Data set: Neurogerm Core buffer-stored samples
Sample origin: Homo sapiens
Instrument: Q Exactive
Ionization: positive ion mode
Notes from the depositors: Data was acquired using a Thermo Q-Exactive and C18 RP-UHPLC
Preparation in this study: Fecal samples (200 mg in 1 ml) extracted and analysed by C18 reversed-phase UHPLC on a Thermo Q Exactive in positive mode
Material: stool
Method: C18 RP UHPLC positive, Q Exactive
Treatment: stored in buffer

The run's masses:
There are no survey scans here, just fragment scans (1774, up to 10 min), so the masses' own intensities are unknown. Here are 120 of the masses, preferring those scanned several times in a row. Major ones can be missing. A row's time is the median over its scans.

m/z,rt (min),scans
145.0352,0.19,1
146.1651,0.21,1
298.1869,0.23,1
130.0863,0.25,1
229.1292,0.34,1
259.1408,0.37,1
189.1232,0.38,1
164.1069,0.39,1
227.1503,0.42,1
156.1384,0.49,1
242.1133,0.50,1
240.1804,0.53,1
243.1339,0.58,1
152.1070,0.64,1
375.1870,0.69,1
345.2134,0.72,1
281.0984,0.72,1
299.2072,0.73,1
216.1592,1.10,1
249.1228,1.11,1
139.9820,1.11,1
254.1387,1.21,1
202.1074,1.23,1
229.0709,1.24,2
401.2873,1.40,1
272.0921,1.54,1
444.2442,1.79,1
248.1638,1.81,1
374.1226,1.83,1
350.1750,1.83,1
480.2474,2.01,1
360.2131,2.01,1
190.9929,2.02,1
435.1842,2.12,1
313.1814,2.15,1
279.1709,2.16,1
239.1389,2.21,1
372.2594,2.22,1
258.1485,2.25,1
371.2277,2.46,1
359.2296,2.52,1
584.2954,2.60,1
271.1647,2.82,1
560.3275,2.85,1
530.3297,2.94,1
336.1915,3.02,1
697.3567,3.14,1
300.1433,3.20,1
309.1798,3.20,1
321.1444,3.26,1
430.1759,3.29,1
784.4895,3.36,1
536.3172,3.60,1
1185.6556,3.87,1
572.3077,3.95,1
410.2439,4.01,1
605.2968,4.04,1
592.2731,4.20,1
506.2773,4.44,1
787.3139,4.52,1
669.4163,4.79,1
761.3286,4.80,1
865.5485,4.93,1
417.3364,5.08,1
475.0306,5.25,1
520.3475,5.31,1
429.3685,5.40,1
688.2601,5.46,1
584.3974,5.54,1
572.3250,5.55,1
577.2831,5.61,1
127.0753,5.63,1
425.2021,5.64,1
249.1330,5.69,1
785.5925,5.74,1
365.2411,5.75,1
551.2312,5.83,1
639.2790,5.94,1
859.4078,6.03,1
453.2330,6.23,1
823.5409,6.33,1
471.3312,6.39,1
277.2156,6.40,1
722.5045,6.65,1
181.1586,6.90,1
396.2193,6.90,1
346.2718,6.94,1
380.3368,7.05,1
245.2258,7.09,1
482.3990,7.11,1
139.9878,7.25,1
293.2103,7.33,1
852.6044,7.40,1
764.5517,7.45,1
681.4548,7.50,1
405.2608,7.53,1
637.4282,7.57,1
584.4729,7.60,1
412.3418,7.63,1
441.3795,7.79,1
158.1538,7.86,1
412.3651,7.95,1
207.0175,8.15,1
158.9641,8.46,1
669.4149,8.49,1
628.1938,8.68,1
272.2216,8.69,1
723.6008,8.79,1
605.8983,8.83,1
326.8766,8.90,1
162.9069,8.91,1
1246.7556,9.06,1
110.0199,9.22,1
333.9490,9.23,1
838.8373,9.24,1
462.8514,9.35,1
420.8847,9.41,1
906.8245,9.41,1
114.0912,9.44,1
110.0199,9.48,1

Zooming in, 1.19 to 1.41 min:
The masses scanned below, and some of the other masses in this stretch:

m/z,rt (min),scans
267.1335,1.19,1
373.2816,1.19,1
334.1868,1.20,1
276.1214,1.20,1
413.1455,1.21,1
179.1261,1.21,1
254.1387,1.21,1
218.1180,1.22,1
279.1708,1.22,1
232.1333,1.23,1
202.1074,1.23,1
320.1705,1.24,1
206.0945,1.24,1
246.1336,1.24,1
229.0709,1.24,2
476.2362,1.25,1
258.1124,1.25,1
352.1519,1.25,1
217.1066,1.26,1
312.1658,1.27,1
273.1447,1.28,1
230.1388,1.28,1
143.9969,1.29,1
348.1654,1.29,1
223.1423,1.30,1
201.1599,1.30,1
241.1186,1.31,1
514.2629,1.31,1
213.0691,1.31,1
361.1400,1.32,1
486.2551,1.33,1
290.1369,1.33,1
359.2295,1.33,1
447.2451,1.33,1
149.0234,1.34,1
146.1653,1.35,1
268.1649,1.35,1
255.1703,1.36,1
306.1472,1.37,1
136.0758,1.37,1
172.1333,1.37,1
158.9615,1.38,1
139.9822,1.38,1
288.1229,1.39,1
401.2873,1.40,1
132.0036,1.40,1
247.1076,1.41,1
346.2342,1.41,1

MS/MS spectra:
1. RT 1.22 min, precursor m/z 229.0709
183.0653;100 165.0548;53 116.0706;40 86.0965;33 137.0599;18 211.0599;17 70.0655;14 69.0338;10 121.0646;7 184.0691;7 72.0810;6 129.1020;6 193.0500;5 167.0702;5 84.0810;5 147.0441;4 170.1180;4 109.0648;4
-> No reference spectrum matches. No confident formula. Mass differences fit H2O to 211.0599, CH2O2 to 183.0653, CH2O2 + H2O to 165.0548. Small ions: 70.0655 C4H8N+, 69.0338 C4H5O+.

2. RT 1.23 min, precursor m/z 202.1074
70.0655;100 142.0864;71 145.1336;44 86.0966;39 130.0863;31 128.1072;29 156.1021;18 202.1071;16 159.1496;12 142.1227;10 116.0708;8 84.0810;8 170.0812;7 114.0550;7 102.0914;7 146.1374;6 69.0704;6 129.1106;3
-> Ion C9H16NO4+, likely [M+H]+ of C9H15NO4; structure open. Likely class: Carboxylic acids and derivatives.
Peak assignments:
  202.1071 C9H16NO4+ (precursor)
  170.0812 C8H12NO3+ (CH4O lost)
  156.1021 C8H14NO2+ (CH2O2 lost)
  142.0864 C7H12NO2+ (C2H4O2 lost)
  130.0863 C6H12NO2+ (C3H4O2 lost)
  128.1072 C7H14NO+ (C2H2O3 lost)
  116.0708 C5H10NO2+ (C4H6O2 lost)
  114.0550 C5H8NO2+ (C4H8O2 lost)
  102.0914 C5H12NO+
  86.0966 C5H12N+
  84.0810 C5H10N+
  70.0655 C4H8N+
  69.0704 C5H9+

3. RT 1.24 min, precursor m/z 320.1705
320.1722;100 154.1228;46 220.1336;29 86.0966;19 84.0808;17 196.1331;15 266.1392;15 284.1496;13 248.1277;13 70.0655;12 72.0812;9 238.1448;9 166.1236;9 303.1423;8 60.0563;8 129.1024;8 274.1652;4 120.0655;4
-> Ion C14H26NO7+, likely [M+H]+ of C14H25NO7; structure open.
Peak assignments:
  320.1722 C14H26NO7+ (precursor)
  284.1496 C14H22NO5+ (2 H2O lost)
  274.1652 C13H24NO5+ (CH2O2 lost)
  266.1392 C14H20NO4+ (3 H2O lost)
  248.1277 C14H18NO3+
  238.1448 C13H20NO3+
  220.1336 C13H18NO2+
  196.1331 C11H18NO2+
  166.1236 C10H16NO+
  154.1228 C9H16NO+
  120.0655 C4H10NO3+
  86.0966 C5H12N+
  84.0808 C5H10N+
  72.0812 C4H10N+
  70.0655 C4H8N+
Candidates for C14H25NO7 [M+H]+, with the chance of each:
  O=C(O)CC1(CNCC(O)C(O)C(O)C(=O)O)CCCCC1 (in silico) (0.06)
  O=C(O)CC1(CNC(=O)C(O)C(O)C(O)CO)CCCCC1 (in silico) (0.05)
  something else (0.89)

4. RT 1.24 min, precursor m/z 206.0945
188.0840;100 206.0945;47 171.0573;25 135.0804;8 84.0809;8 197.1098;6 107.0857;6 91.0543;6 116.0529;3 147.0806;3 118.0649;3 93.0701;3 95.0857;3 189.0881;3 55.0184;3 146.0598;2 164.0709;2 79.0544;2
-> Tentative composition C9H17ClNO2+.
Peak assignments:
  206.0945 C9H17ClNO2+ (precursor)
  188.0840 C9H15ClNO+ (H2O lost)
  171.0573 C9H12ClO+ (H2O + NH3 lost)
  107.0857 C8H11+
  91.0543 C7H7+
  84.0809 C5H10N+

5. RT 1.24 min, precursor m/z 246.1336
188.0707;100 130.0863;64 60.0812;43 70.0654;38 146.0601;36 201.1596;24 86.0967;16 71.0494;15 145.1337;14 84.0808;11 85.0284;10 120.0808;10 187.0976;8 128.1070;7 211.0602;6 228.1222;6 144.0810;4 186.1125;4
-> Tentative composition C11H20NO5+. Likely class: Carboxylic acids and derivatives.
Peak assignments:
  228.1222 C11H18NO4+ (H2O lost)
  146.0601 C9H8NO+
  130.0863 C6H12NO2+
  128.1070 C7H14NO+
  120.0808 C8H10N+
  86.0967 C5H12N+
  85.0284 C4H5O2+
  84.0808 C5H10N+
  71.0494 C4H7O+
  70.0654 C4H8N+
  60.0812 C3H10N+

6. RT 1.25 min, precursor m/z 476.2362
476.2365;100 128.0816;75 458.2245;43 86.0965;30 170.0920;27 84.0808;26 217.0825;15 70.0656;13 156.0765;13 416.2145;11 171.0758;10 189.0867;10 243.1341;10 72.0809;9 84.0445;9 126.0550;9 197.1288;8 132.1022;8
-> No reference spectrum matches. Formula candidates: C22H35N3NaO7+ 0.57. If right, neutral C22H35N3O7, [M+Na]+. Under C22H35N3NaO7+: peaks explained: 458.2245 C22H33N3NaO6+, 416.2145 C20H31N3NaO5+, 243.1341 C11H19N2O4+, 197.1288 C10H17N2O2+, 189.0867 C7H13N2O4+, 171.0758 C7H11N2O3+, 170.0920 C7H12N3O2+, 156.0765 C6H10N3O2+, 132.1022 C6H14NO2+, 128.0816 C5H10N3O+, 126.0550 C6H8NO2+, 86.0965 C5H12N+, 84.0808 C5H10N+, 84.0445 C4H6NO+, 72.0809 C4H10N+, 70.0656 C4H8N+. Mass differences fit C2H4O2 to 416.2145.

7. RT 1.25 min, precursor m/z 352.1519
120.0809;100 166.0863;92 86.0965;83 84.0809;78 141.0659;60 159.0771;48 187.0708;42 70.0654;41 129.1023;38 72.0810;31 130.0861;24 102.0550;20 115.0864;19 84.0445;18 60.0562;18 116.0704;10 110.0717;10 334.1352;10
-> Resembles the [M+H]+ spectrum of Glu-Val-Phe (CC(C)C(NC(=O)C(N)CCC(=O)O)C(=O)NC(Cc1ccccc1)C(=O)O, m/z 394.1973); the precursor differs by -C3H6. That gives C16H21N3O6 ([M+H]+). The formula is firmer than the structure.
Peak assignments:
  187.0708 C7H11N2O4+
  166.0863 C9H12NO2+
  159.0771 C6H11N2O3+
  141.0659 C6H9N2O2+
  129.1023 C6H13N2O+
  120.0809 C8H10N+
  116.0704 C5H10NO2+
  110.0717 C5H8N3+
  102.0550 C4H8NO2+
  86.0965 C5H12N+
  84.0809 C5H10N+
  84.0445 C4H6NO+
  72.0810 C4H10N+
  70.0654 C4H8N+

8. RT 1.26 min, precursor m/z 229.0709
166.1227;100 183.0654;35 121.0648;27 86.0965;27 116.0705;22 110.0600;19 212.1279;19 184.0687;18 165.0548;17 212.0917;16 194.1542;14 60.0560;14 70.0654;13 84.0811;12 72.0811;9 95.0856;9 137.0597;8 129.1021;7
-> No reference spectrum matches. No confident formula. Mass differences fit CH2O2 to 183.0654, CH2O2 + H2O to 165.0548. Small ions: 121.0648 C8H9O+, 110.0600 C6H8NO+, 95.0856 C7H11+, 70.0654 C4H8N+.

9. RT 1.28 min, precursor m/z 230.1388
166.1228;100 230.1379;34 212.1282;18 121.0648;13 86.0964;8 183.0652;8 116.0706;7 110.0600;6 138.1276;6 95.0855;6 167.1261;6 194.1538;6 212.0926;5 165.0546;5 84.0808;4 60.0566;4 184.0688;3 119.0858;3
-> Ion C11H20NO4+, likely [M+H]+ of C11H19NO4; structure open. Likely class: Carboxylic acids and derivatives.
Peak assignments:
  230.1379 C11H20NO4+ (precursor)
  212.1282 C11H18NO3+ (H2O lost)
  166.1228 C10H16NO+ (CH2O2 + H2O lost)
  138.1276 C9H16N+ (C2H4O4 lost)
  121.0648 C8H9O+
  116.0706 C5H10NO2+
  110.0600 C6H8NO+
  95.0855 C7H11+
  86.0964 C5H12N+
Candidates for C11H19NO4 [M+H]+, with the chance of each:
  O=C(O)CNCC1(CC(=O)O)CCCCC1 (in silico) (0.13)
  CCCCCCC(=CC(=O)O)NCC(=O)O (in silico) (0.03)
  something else (0.84)

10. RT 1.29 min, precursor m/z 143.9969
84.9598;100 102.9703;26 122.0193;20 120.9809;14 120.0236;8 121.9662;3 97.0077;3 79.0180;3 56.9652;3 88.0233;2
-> Likely inorganic or metal-containing ion.

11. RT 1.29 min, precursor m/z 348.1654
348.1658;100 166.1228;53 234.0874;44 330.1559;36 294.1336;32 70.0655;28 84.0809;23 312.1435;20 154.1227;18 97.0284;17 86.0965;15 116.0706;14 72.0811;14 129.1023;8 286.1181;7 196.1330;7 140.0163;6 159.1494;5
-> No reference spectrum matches. Formula candidates: C16H22N5O4+ 0.39. Mass differences fit H2O to 330.1559, 2 H2O to 312.1435, 3 H2O to 294.1336. Small ions: 166.1228 C10H16NO+, 159.1494 C8H19N2O+, 154.1227 C9H16NO+, 129.1023 C6H13N2O+, 116.0706 C5H10NO2+, 97.0284 C5H5O2+, 86.0965 C5H12N+, 84.0809 C5H10N+, 72.0811 C4H10N+, 70.0655 C4H8N+. Commonly read as 86.0965 (leucine or isoleucine immonium), 84.0809 (lysine or pipecolate immonium), 70.0655 (proline immonium), though other structures fit.

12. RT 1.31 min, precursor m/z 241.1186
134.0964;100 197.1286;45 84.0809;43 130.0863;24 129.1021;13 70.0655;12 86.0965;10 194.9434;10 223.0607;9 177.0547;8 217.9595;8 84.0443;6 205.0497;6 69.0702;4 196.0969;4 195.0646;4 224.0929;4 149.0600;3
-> Ion C11H17N2O4+, likely [M+H]+ of C11H16N2O4; structure open. Likely class: Carboxylic acids and derivatives.
Peak assignments:
  197.1286 C10H17N2O2+ (CO2 lost)
  177.0547 C10H9O3+
  134.0964 C9H12N+
  130.0863 C6H12NO2+
  129.1021 C6H13N2O+
  86.0965 C5H12N+
  84.0809 C5H10N+
  84.0443 C4H6NO+
  70.0655 C4H8N+
Candidates for C11H16N2O4 [M+H]+, with the chance of each:
  NC(CCCCn1cccc1C(=O)O)C(=O)O (in silico) (0.12)
  something else (0.88)

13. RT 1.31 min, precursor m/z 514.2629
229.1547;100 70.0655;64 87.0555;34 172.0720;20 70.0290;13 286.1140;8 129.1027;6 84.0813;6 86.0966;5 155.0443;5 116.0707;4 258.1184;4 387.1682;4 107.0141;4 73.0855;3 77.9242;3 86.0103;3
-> Ion C21H36N7O8+, likely [M+H]+ of C21H35N7O8; structure open.
Peak assignments:
  286.1140 C10H16N5O5+
  258.1184 C8H20NO8+
  229.1547 C11H21N2O3+
  172.0720 C6H10N3O3+
  155.0443 C6H7N2O3+
  129.1027 C6H13N2O+
  116.0707 C5H10NO2+
  87.0555 C3H7N2O+
  86.0966 C5H12N+
  84.0813 C5H10N+
  70.0655 C4H8N+
  70.0290 C3H4NO+

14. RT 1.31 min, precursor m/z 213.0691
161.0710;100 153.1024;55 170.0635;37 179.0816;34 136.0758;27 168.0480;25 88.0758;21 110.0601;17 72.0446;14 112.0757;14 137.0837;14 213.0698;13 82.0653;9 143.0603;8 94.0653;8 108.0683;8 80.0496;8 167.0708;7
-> Tentative composition C9H13N2O2S+.
Peak assignments:
  213.0698 C9H13N2O2S+ (precursor)
  179.0816 C9H11N2O2+ (H2S lost)
  170.0635 C8H12NOS+ (HNCO lost)
  168.0480 C8H10NOS+ (CH3NO lost)
  161.0710 C9H9N2O+
  153.1024 C8H13N2O+ (COS lost)
  143.0603 C9H7N2+
  137.0837 C8H11NO+•
  136.0758 C8H10NO+ (CH3NOS lost)
  112.0757 C6H10NO+
  110.0601 C6H8NO+
  94.0653 C6H8N+
  88.0758 C4H10NO+
  82.0653 C5H8N+
  80.0496 C5H6N+
  72.0446 C3H6NO+

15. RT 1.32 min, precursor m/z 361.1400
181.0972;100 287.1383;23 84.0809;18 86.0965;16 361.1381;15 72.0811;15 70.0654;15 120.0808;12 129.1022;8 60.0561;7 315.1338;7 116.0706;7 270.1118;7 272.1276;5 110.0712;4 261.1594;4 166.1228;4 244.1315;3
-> Ion C18H21N2O6+, likely [M+H]+ of C18H20N2O6; structure open.
Peak assignments:
  361.1381 C18H21N2O6+ (precursor)
  315.1338 C17H19N2O4+ (CH2O2 lost)
  287.1383 C16H19N2O3+ (C2H2O3 lost)
  272.1276 C16H18NO3+ (C2H3NO3 lost)
  270.1118 C16H16NO3+ (C2H5NO3 lost)
  261.1594 C15H21N2O2+ (C3O4 lost)
  181.0972 C9H13N2O2+
  129.1022 C6H13N2O+
  120.0808 C8H10N+
  116.0706 C5H10NO2+
  86.0965 C5H12N+
  84.0809 C5H10N+
  72.0811 C4H10N+
  70.0654 C4H8N+

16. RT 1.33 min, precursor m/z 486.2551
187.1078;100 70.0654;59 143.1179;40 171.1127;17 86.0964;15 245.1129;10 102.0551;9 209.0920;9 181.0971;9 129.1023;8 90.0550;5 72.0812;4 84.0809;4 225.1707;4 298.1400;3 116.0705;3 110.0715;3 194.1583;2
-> Ion formula C21H36N5O8+; adduct and structure open.
Peak assignments:
  245.1129 C10H17N2O5+
  225.1707 C11H21N4O+
  209.0920 C10H13N2O3+
  187.1078 C8H15N2O3+
  181.0971 C9H13N2O2+
  171.1127 C8H15N2O2+
  143.1179 C7H15N2O+
  129.1023 C6H13N2O+
  102.0551 C4H8NO2+
  90.0550 C3H8NO2+
  86.0964 C5H12N+
  84.0809 C5H10N+
  72.0812 C4H10N+
  70.0654 C4H8N+

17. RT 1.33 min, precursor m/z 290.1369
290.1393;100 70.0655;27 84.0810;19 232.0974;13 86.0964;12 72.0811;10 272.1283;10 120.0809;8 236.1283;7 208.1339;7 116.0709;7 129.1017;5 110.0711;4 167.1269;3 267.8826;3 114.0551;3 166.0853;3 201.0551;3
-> Tentative composition C16H20NO4+.
Peak assignments:
  290.1393 C16H20NO4+ (precursor)
  272.1283 C16H18NO3+ (H2O lost)
  236.1283 C13H18NO3+ (C3H2O lost)
  232.0974 C13H14NO3+ (C3H6O lost)
  208.1339 C12H18NO2+ (C4H2O2 lost)
  201.0551 C12H9O3+ (C4H11NO lost)
  166.0853 C9H12NO2+
  120.0809 C8H10N+
  116.0709 C5H10NO2+
  114.0551 C5H8NO2+
  86.0964 C5H12N+
  84.0810 C5H10N+
  72.0811 C4H10N+
  70.0655 C4H8N+

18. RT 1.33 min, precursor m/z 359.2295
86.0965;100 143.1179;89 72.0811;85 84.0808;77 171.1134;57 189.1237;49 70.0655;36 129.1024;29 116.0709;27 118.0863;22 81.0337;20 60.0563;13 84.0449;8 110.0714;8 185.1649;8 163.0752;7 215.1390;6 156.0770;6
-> Ion C16H31N4O5+, likely [M+H]+ of C16H30N4O5; structure open. Likely class: Polypeptides.
Peak assignments:
  215.1390 C10H19N2O3+
  189.1237 C8H17N2O3+
  185.1649 C10H21N2O+
  171.1134 C8H15N2O2+
  163.0752 C10H11O2+
  156.0770 C6H10N3O2+
  143.1179 C7H15N2O+
  129.1024 C6H13N2O+
  118.0863 C5H12NO2+
  116.0709 C5H10NO2+
  110.0714 C5H8N3+
  86.0965 C5H12N+
  84.0808 C5H10N+
  84.0449 C4H6NO+
  81.0337 C5H5O+
  72.0811 C4H10N+
  70.0655 C4H8N+
Candidates for C16H30N4O5 [M+H]+, with the chance of each:
  CCC(C)C(N)C(=O)NCC(=O)NC(C(=O)NC(C)C(=O)O)C(C)C (in silico) (0.15)
  CC(C)CC(N)C(=O)NCC(=O)NC(C(=O)NC(C)C(=O)O)C(C)C (in silico) (0.03)
  something else (0.82)

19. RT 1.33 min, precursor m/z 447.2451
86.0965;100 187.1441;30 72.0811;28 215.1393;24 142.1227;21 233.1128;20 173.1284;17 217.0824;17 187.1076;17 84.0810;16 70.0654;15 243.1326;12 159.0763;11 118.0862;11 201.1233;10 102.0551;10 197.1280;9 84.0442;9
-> Ion C19H35N4O8+, likely [M+H]+ of C19H34N4O8; structure open.
Peak assignments:
  233.1128 C9H17N2O5+
  217.0824 C8H13N2O5+
  215.1393 C10H19N2O3+
  201.1233 C9H17N2O3+
  197.1280 C10H17N2O2+
  187.1441 C9H19N2O2+
  187.1076 C8H15N2O3+
  173.1284 C8H17N2O2+
  159.0763 C6H11N2O3+
  142.1227 C8H16NO+
  118.0862 C5H12NO2+
  102.0551 C4H8NO2+
  86.0965 C5H12N+
  84.0810 C5H10N+
  84.0442 C4H6NO+
  72.0811 C4H10N+
  70.0654 C4H8N+

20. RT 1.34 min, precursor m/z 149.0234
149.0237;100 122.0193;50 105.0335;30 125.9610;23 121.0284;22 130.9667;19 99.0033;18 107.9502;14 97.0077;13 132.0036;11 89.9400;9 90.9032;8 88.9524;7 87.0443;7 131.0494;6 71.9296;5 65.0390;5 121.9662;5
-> Tentative composition C8H5O3+. May be an in-source fragment.

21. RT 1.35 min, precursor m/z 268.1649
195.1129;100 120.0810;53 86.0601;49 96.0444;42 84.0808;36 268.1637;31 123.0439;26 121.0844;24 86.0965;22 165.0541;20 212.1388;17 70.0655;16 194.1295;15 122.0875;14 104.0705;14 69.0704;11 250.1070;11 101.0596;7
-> Tentative composition C13H22N3O3+.
Peak assignments:
  268.1637 C13H22N3O3+ (precursor)
  212.1388 C10H18N3O2+ (C3H4O lost)
  195.1129 C10H15N2O2+ (C3H7NO lost)
  194.1295 C10H16N3O+ (C3H6O2 lost)
  165.0541 C9H9O3+
  123.0439 C7H7O2+
  120.0810 C8H10N+
  104.0705 C4H10NO2+
  101.0596 C5H9O2+
  96.0444 C5H6NO+
  86.0965 C5H12N+
  86.0601 C4H8NO+
  84.0808 C5H10N+
  70.0655 C4H8N+
  69.0704 C5H9+

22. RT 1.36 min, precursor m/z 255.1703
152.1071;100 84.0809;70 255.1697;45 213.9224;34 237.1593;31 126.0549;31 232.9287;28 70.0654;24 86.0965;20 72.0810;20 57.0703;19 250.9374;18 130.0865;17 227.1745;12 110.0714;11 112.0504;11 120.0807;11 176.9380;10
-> Tentative composition C13H23N2O3+.
Peak assignments:
  255.1697 C13H23N2O3+ (precursor)
  237.1593 C13H21N2O2+ (H2O lost)
  227.1745 C12H23N2O2+ (CO lost)
  152.1071 C9H14NO+
  130.0865 C6H12NO2+
  126.0549 C6H8NO2+
  120.0807 C8H10N+
  86.0965 C5H12N+
  84.0809 C5H10N+
  72.0810 C4H10N+
  70.0654 C4H8N+
  57.0703 C4H9+

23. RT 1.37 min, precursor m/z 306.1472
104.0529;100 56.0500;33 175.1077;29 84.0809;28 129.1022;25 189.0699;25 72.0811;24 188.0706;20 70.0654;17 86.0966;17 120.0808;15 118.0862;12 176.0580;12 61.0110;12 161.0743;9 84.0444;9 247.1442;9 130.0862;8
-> Likely Met-Gly-Val, CSCCC(N)C(=O)NCC(=O)NC(C(=O)O)C(C)C or a close isomer (C12H23N3O4S, [M+H]+). Likely class: Carboxylic acids and derivatives.
Peak assignments:
  189.0699 C7H13N2O2S+
  175.1077 C7H15N2O3+
  161.0743 C6H13N2OS+
  130.0862 C6H12NO2+
  129.1022 C6H13N2O+
  120.0808 C8H10N+
  118.0862 C5H12NO2+
  104.0529 C4H10NS+
  86.0966 C5H12N+
  84.0809 C5H10N+
  84.0444 C4H6NO+
  72.0811 C4H10N+
  70.0654 C4H8N+
  61.0110 C2H5S+
  56.0500 C3H6N+

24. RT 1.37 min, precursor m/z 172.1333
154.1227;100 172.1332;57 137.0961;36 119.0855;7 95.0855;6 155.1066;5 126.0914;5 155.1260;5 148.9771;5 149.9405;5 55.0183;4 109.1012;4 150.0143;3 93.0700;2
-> [M+H]+, C9H17NO2, OC(=O)CC1(CN)CCCCC1, gabapentin [level 2]. Belongs to Organic acids and derivatives / Carboxylic acids and derivatives.
Peak assignments:
  172.1332 C9H18NO2+ (precursor)
  155.1066 C9H15O2+ (NH3 lost)
  154.1227 C9H16NO+ (H2O lost)
  137.0961 C9H13O+ (H2O + NH3 lost)
  119.0855 C9H11+ (2 H2O + NH3 lost)
  109.1012 C8H13+ (CH5NO2 lost)
  95.0855 C7H11+ (C2H7NO2 lost)
  93.0700 C7H9+
  55.0183 C3H3O+

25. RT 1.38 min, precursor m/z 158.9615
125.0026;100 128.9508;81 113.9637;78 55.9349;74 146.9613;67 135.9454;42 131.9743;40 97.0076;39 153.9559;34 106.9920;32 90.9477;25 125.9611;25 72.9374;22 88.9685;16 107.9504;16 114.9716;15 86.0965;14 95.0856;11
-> Likely salt cluster ion.

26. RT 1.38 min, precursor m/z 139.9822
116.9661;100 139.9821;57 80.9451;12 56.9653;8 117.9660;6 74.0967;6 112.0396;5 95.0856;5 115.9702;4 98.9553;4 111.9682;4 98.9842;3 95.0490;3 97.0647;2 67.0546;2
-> Likely inorganic or metal-containing ion. This scan alone may not settle the call.

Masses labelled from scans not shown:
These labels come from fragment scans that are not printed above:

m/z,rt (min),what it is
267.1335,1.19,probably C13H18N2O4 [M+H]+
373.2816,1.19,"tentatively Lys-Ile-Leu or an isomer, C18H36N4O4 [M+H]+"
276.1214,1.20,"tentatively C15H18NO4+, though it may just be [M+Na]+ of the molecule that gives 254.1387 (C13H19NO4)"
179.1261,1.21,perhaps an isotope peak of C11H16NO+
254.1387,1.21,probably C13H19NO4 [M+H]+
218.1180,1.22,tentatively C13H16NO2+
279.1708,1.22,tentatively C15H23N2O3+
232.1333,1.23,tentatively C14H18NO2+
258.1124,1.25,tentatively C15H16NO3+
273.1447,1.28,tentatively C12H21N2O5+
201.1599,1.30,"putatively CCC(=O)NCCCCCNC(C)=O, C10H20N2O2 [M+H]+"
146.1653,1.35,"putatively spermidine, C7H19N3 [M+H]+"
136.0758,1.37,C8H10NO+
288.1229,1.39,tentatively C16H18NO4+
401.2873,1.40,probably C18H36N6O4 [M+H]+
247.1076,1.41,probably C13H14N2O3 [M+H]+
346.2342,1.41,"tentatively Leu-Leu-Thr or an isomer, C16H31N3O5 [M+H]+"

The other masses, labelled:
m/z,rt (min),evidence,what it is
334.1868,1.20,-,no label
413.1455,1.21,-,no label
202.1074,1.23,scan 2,probably C9H15NO4 [M+H]+
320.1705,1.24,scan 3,probably C14H25NO7 [M+H]+
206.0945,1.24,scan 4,tentatively C9H17ClNO2+
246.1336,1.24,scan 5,tentatively C11H20NO5+
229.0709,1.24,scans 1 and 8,no label
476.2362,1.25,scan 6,no label
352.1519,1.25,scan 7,probably C16H21N3O6 [M+H]+
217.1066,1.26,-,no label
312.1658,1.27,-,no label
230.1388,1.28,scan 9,probably C11H19NO4 [M+H]+
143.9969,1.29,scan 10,probably an inorganic or metal-containing ion
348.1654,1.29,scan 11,no label
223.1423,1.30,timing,probably [M+Na]+ of the molecule that gives 201.1599 (putatively CCC(=O)NCCCCCNC(C)=O)
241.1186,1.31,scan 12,probably C11H16N2O4 [M+H]+
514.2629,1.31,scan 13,probably C21H35N7O8 [M+H]+
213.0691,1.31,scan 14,tentatively C9H13N2O2S+
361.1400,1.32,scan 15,probably C18H20N2O6 [M+H]+
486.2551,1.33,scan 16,C21H36N5O8+
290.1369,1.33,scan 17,tentatively C16H20NO4+
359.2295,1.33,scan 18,probably C16H30N4O5 [M+H]+
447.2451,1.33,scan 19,probably C19H34N4O8 [M+H]+
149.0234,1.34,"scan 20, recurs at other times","tentatively C8H5O3+ (perhaps background, or a peak's tail)"
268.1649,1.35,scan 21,tentatively C13H22N3O3+
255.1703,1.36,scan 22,tentatively C13H23N2O3+
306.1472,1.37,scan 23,"likely Met-Gly-Val or an isomer, C12H23N3O4S [M+H]+"
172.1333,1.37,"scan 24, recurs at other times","putatively gabapentin, C9H17NO2 [M+H]+ (perhaps background, or a peak's tail)"
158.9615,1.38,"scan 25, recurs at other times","probably a salt cluster ion (perhaps background, or a peak's tail)"
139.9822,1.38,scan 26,probably an inorganic or metal-containing ion
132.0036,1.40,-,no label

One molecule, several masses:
- At 1.30 min, 2 masses probably come from one molecule, putatively CCC(=O)NCCCCCNC(C)=O (C10H20N2O2): 201.1599 [M+H]+ and 223.1423 [M+Na]+.